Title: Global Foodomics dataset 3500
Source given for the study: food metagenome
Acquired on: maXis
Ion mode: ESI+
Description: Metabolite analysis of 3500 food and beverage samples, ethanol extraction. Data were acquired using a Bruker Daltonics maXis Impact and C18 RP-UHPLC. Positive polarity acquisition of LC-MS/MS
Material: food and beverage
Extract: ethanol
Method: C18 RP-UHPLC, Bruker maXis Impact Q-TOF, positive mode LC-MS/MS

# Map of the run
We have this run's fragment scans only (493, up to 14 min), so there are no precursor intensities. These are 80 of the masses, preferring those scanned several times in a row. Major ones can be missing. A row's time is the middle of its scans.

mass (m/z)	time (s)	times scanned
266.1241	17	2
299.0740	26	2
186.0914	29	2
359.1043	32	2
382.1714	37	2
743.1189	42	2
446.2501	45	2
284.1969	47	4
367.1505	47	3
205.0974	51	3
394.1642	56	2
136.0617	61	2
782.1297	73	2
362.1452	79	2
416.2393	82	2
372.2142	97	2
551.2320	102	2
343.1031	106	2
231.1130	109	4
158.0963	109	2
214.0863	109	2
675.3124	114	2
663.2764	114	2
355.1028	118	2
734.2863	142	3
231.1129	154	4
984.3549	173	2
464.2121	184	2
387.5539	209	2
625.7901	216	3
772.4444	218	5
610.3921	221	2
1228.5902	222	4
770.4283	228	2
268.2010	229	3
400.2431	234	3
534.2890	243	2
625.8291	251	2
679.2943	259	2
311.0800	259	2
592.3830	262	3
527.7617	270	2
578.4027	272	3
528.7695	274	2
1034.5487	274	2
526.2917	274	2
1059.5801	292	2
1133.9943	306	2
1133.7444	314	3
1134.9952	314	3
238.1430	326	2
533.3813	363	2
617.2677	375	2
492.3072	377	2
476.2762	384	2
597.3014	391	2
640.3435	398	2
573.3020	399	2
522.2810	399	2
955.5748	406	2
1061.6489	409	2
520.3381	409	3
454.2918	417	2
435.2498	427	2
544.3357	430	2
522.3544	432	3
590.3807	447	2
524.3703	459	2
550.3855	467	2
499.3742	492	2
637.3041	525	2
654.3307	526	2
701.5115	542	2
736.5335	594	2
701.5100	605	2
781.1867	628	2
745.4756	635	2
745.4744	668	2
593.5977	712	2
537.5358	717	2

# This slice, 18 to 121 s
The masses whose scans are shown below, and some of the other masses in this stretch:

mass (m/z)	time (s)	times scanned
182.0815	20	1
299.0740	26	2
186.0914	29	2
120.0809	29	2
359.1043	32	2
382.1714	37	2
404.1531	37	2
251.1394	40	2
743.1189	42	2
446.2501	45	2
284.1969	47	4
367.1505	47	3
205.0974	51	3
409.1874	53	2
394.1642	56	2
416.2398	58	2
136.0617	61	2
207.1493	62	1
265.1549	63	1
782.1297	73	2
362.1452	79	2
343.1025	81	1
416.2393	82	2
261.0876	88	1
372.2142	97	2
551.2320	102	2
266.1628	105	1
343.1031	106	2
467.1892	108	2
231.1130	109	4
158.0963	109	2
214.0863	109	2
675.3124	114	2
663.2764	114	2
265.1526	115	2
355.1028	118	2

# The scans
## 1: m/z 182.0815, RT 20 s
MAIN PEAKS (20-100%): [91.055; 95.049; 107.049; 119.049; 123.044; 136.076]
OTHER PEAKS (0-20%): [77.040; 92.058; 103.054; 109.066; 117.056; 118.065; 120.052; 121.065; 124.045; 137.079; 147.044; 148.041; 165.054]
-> C9H11NO3, seen as [M+H]+. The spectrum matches Tyrosine, NC(Cc1ccc(O)cc1)C(=O)O (MSI level 2). Regioisomers cannot be ruled out by MS2. Belongs to Organic acids and derivatives / Carboxylic acids and derivatives.
Assigned peaks: 91.055 C7H7+ benzyl/tropylium; 95.049 C6H7O+ (piece *c1ccc(O)cc1); 103.054 C8H7+ (CH5NO3 lost); 107.049 C7H7O+ hydroxybenzyl; 118.065 C8H8N+ (CH2O2 + H2O lost); 119.049 C8H7O+ (CH5NO2 lost); 121.065 C8H9O+ (CH3NO2 lost); 123.044 C7H7O2+ (C2H5NO lost); 136.076 C8H10NO+ tyrosine immonium; 147.044 C9H7O2+ (H2O + NH3 lost); 165.054 C9H9O3+ (NH3 lost)

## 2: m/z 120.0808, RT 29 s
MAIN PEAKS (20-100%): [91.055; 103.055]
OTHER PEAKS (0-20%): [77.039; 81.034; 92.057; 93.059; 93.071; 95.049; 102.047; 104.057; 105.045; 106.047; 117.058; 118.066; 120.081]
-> The ion is C8H10N+.
Assigned peaks: 77.039 C6H5+ (C2H5N lost); 91.055 C7H7+ (CH3N lost); 102.047 C8H6+•; 103.055 C8H7+ (NH3 lost); 120.081 precursor

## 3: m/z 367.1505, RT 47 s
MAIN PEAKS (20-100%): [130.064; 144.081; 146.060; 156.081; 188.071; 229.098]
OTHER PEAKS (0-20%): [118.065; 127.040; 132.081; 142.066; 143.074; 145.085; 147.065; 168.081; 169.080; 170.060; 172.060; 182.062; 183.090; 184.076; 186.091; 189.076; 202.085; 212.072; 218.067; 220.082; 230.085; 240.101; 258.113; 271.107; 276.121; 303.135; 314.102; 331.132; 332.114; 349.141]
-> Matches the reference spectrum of 1-beta-D-Glucopyranosyl-L-tryptophan. Formula C17H22N2O7, ion [M+H]+, structure NC(Cc1cn(C2OC(CO)C(O)C(O)C2O)c2ccccc12)C(=O)O. (Nucleosides, nucleotides, and analogues / Nucleoside and nucleotide analogues).
Assigned peaks: 118.065 C8H8N+; 130.064 C9H8N+ indolylmethyl (quinolinium); 132.081 C9H10N+; 144.081 C10H10N+; 146.060 C9H8NO+; 156.081 C11H10N+; 168.081 C12H10N+; 170.060 C11H8NO+; 172.060 C7H10NO4+; 183.090 C12H11N2+; 184.076 C12H10NO+; 186.091 C12H12NO+; 188.071 C11H10NO2+; 202.085 C12H12NO2+; 218.067 C8H12NO6+; 220.082 C8H14NO6+; 229.098 C13H13N2O2+; 230.085 C16H10N2+•; 240.101 C15H14NO2+; 258.113 C15H16NO3+; 303.135 C16H19N2O4+ (CH2O2 + H2O lost); 314.102 C17H16NO5+ (2 H2O + NH3 lost); 332.114 C17H18NO6+ (H2O + NH3 lost)

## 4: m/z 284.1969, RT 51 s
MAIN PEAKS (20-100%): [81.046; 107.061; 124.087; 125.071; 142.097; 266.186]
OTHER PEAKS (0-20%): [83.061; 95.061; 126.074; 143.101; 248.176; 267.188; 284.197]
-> Likely formula C14H25N3O3 ([M+H]+, ion C14H26N3O3+).
Candidates for C14H25N3O3 [M+H]+, with the chance of each: CCCCCC(O)CC(=O)NC(CO)Cc1cnc[nH]1 (in silico), p=0.07; CCC(O)CCCCC(=O)NC(CO)Cc1cnc[nH]1 (in silico), p=0.03; O=C(CCCCCCCO)NC(CO)Cc1cnc[nH]1 (in silico), p=0.03; none of these, p=0.87
Assigned peaks: 95.061 C5H7N2+; 107.061 C6H7N2+; 124.087 C6H10N3+; 125.071 C6H9N2O+; 142.097 C6H12N3O+; 248.176 C14H22N3O+ (2 H2O lost); 266.186 C14H24N3O2+ (H2O lost); 284.197 precursor

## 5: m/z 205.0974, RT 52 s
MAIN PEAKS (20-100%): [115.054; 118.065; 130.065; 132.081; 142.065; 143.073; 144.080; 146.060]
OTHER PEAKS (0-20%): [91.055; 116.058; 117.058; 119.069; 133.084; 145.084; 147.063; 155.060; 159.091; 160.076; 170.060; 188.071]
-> Putatively Tryptophan (C11H12N2O2, [M+H]+): NC(Cc1c[nH]c2ccccc12)C(=O)O. (Indoles and derivatives).
Assigned peaks: 91.055 C7H7+; 115.054 C9H7+ (C2H6N2O2 lost); 118.065 C8H8N+ (piece *c1c[nH]c2ccccc12); 130.065 C9H8N+ indolylmethyl (quinolinium); 132.081 C9H10N+ (piece *Cc1c[nH]c2ccccc12); 142.065 C10H8N+ (CH5NO2 lost); 143.073 C10H9N+•; 144.080 C10H10N+ (CH3NO2 lost); 146.060 C9H8NO+ (C2H5NO lost); 159.091 C10H11N2+ tryptophan immonium; 170.060 C11H8NO+ (H2O + NH3 lost); 188.071 C11H10NO2+ (NH3 lost)

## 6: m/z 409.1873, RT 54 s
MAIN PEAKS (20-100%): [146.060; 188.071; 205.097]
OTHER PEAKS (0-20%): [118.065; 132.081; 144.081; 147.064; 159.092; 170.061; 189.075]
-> Comes out with scan 5, and the two masses fit one molecule, C11H12N2O2, as [M+H]+ there and [2M+H]+ here. So this ion is probably C22H25N4O4+.
Assigned peaks: 144.081 C10H10N+; 146.060 C9H8NO+; 159.092 C10H11N2+; 188.071 C11H10NO2+; 205.097 C11H13N2O2+

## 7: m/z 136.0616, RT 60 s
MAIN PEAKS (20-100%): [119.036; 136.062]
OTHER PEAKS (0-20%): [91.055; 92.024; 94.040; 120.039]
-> The ion is C5H6N5+. Class: Imidazopyrimidines.
Assigned peaks: 92.024 C4H2N3+ (CH4N2 lost); 94.040 C4H4N3+ (CH2N2 lost); 119.036 C5H3N4+ (NH3 lost); 136.062 precursor

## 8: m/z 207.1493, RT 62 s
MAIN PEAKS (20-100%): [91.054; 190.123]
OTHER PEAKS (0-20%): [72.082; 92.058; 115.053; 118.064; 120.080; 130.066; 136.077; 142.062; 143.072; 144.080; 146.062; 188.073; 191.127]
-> Likely formula C12H18N2O ([M+H]+, ion C12H19N2O+). Class: Benzene and substituted derivatives.
Candidates for C12H18N2O [M+H]+, with the chance of each: N-(4-aminobutyl)-2-phenylacetamide, NCCCCNC(=O)Cc1ccccc1 (in silico), p=0.21; none of these, p=0.79
Assigned peaks: 91.054 C7H7+; 118.064 C8H8N+ (C4H11NO lost); 120.080 C8H10N+ (C4H9NO lost); 130.066 C9H8N+; 190.123 C12H16NO+ (NH3 lost)

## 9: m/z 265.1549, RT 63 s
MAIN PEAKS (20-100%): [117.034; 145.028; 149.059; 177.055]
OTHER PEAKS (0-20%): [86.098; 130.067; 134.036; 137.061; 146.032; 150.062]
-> C14H20N2O3, [M+H]+: Feruloylputrescine or an isomer (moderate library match). COc1cc(C=CC(=O)NCCCCN)ccc1O. Compound class: Phenylpropanoids and polyketides / Cinnamic acids and derivatives.
Assigned peaks: 117.034 C8H5O+; 145.028 C9H5O2+; 149.059 C9H9O2+; 177.055 C10H9O3+ (C4H12N2 lost)

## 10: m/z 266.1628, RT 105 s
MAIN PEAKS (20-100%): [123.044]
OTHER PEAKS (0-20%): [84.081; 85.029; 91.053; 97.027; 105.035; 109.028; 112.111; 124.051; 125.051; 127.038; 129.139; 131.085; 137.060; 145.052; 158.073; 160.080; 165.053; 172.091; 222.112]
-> Fragments with one fitting formula: 129.139 C7H17N2+, 84.081 C5H10N+. Formula: undetermined. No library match.

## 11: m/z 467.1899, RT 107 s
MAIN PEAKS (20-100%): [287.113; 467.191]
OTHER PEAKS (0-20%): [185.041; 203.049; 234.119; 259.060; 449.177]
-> Formula candidates: C22H26F3N4O4+ 0.15. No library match.

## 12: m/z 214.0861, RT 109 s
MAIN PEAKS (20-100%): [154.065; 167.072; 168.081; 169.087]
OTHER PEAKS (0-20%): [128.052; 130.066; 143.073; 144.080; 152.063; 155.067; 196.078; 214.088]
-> The ion is C13H12NO2+. Another ion of the same compound would help confirm this.
Assigned peaks: 144.080 C10H10N+ (C3H2O2 lost); 154.065 C11H8N+ (C2H4O2 lost); 168.081 C12H10N+ (CH2O2 lost); 214.088 precursor

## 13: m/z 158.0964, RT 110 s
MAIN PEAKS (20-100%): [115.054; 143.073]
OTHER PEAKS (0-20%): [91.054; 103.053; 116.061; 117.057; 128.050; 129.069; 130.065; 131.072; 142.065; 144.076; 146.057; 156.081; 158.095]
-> The ion is C11H12N+. May be an in-source fragment.
Assigned peaks: 91.054 C7H7+ (C4H5N lost); 115.054 C9H7+ (C2H5N lost); 117.057 C8H7N+•; 130.065 C9H8N+ (C2H4 lost); 142.065 C10H8N+ (CH4 lost); 143.073 C10H9N+•; 158.095 precursor

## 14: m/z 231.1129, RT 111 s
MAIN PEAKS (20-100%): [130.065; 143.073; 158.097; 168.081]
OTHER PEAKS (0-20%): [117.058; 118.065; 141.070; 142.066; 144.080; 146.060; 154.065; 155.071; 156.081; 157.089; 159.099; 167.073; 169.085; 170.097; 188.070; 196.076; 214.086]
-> Tetrahydroharman-3-carboxylic acid, C13H14N2O2, [M+H]+, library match (level 2). SMILES CC1NC(C(=O)O)Cc2c1[nH]c1ccccc21. Class: Alkaloids and derivatives > Harmala alkaloids.
Assigned peaks: 118.065 C8H8N+; 130.065 C9H8N+ indolylmethyl (quinolinium); 143.073 C10H9N+•; 146.060 C9H8NO+ (C4H7NO lost); 154.065 C11H8N+ (C2H7NO2 lost); 156.081 C11H10N+ (C2H5NO2 lost); 157.089 C11H11N+•; 158.097 C11H12N+ (C2H3NO2 lost); 168.081 C12H10N+ (CH5NO2 lost); 170.097 C12H12N+ (CH3NO2 lost); 188.070 C11H10NO2+ (C2H5N lost); 196.076 C13H10NO+ (H2O + NH3 lost); 214.086 C13H12NO2+ (NH3 lost)

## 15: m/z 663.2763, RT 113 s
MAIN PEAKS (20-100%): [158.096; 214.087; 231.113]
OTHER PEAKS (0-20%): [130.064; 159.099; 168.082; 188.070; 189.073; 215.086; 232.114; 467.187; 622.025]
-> Fragments with one fitting formula: 158.096 C11H12N+, 130.064 C9H8N+. Formula: undetermined. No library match.

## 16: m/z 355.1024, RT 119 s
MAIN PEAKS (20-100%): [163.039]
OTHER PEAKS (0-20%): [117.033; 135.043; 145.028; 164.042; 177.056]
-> Level 2: Chlorogenic Acid | C16H18O9 | [M+H]+ | OC1C(O)CC(O)(C(=O)O)CC1OC(=O)C=Cc1ccc(O)c(O)c1 The spectrum does not separate it from Cryptochlorogenic acid (O=C(C=Cc1ccc(O)c(O)c1)OC1C(O)CC(O)(C(=O)O)CC1O). Belongs to Organic oxygen compounds / Organooxygen compounds.
Assigned peaks: 117.033 C8H5O+; 135.043 C8H7O2+; 145.028 C9H5O2+; 163.039 C9H7O3+

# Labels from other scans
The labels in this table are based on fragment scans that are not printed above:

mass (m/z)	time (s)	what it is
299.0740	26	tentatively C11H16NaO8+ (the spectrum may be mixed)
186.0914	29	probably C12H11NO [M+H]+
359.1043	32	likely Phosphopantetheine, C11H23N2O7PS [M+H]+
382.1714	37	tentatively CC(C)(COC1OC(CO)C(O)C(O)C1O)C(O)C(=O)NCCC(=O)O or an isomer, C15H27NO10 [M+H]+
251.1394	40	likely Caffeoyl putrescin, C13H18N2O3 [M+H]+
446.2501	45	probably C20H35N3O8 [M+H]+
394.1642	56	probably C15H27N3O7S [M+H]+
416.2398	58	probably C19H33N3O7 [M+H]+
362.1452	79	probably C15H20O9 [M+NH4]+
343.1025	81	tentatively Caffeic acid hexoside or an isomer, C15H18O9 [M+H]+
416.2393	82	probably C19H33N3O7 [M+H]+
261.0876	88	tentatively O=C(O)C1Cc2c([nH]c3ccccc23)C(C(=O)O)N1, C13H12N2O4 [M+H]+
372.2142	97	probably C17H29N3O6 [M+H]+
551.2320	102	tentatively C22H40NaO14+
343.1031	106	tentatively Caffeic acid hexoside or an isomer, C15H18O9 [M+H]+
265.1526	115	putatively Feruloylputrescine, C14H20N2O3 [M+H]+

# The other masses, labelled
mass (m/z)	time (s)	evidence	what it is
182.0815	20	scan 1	putatively Tyrosine, C9H11NO3 [M+H]+
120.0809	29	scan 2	C8H10N+
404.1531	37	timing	probably [M+Na]+ of the molecule that gives 382.1714 (C15H27NO10)
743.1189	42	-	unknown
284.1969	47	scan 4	probably C14H25N3O3 [M+H]+
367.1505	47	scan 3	putatively 1-beta-D-Glucopyranosyl-L-tryptophan, C17H22N2O7 [M+H]+
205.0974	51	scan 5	putatively Tryptophan, C11H12N2O2 [M+H]+
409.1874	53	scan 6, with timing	probably [2M+H]+ of the molecule that gives 205.0974 (putatively Tryptophan)
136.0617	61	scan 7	C5H6N5+
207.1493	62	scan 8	probably C12H18N2O [M+H]+
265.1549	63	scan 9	tentatively Feruloylputrescine or an isomer, C14H20N2O3 [M+H]+
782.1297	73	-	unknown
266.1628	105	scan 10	unknown
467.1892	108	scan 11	unknown
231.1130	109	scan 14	putatively Tetrahydroharman-3-carboxylic acid, C13H14N2O2 [M+H]+
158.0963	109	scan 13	C11H12N+
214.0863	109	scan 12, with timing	probably [M+H-NH3]+ of the molecule that gives 231.1130 (putatively Tetrahydroharman-3-carboxylic acid)
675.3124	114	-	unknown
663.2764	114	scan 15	unknown
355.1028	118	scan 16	putatively Chlorogenic Acid or an isomer, C16H18O9 [M+H]+

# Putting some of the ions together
- At 37 s, 2 masses probably come from one molecule, tentatively CC(C)(COC1OC(CO)C(O)C(O)C1O)C(O)C(=O)NCCC(=O)O or an isomer (C15H27NO10): 382.1714 [M+H]+ and 404.1531 [M+Na]+.
- At 51 s, 2 masses probably come from one molecule, putatively Tryptophan (C11H12N2O2): 205.0974 [M+H]+ and 409.1874 [2M+H]+.
- At 109 s, 2 masses probably come from one molecule, putatively Tetrahydroharman-3-carboxylic acid (C13H14N2O2): 231.1130 [M+H]+ and 214.0863 [M+H-NH3]+.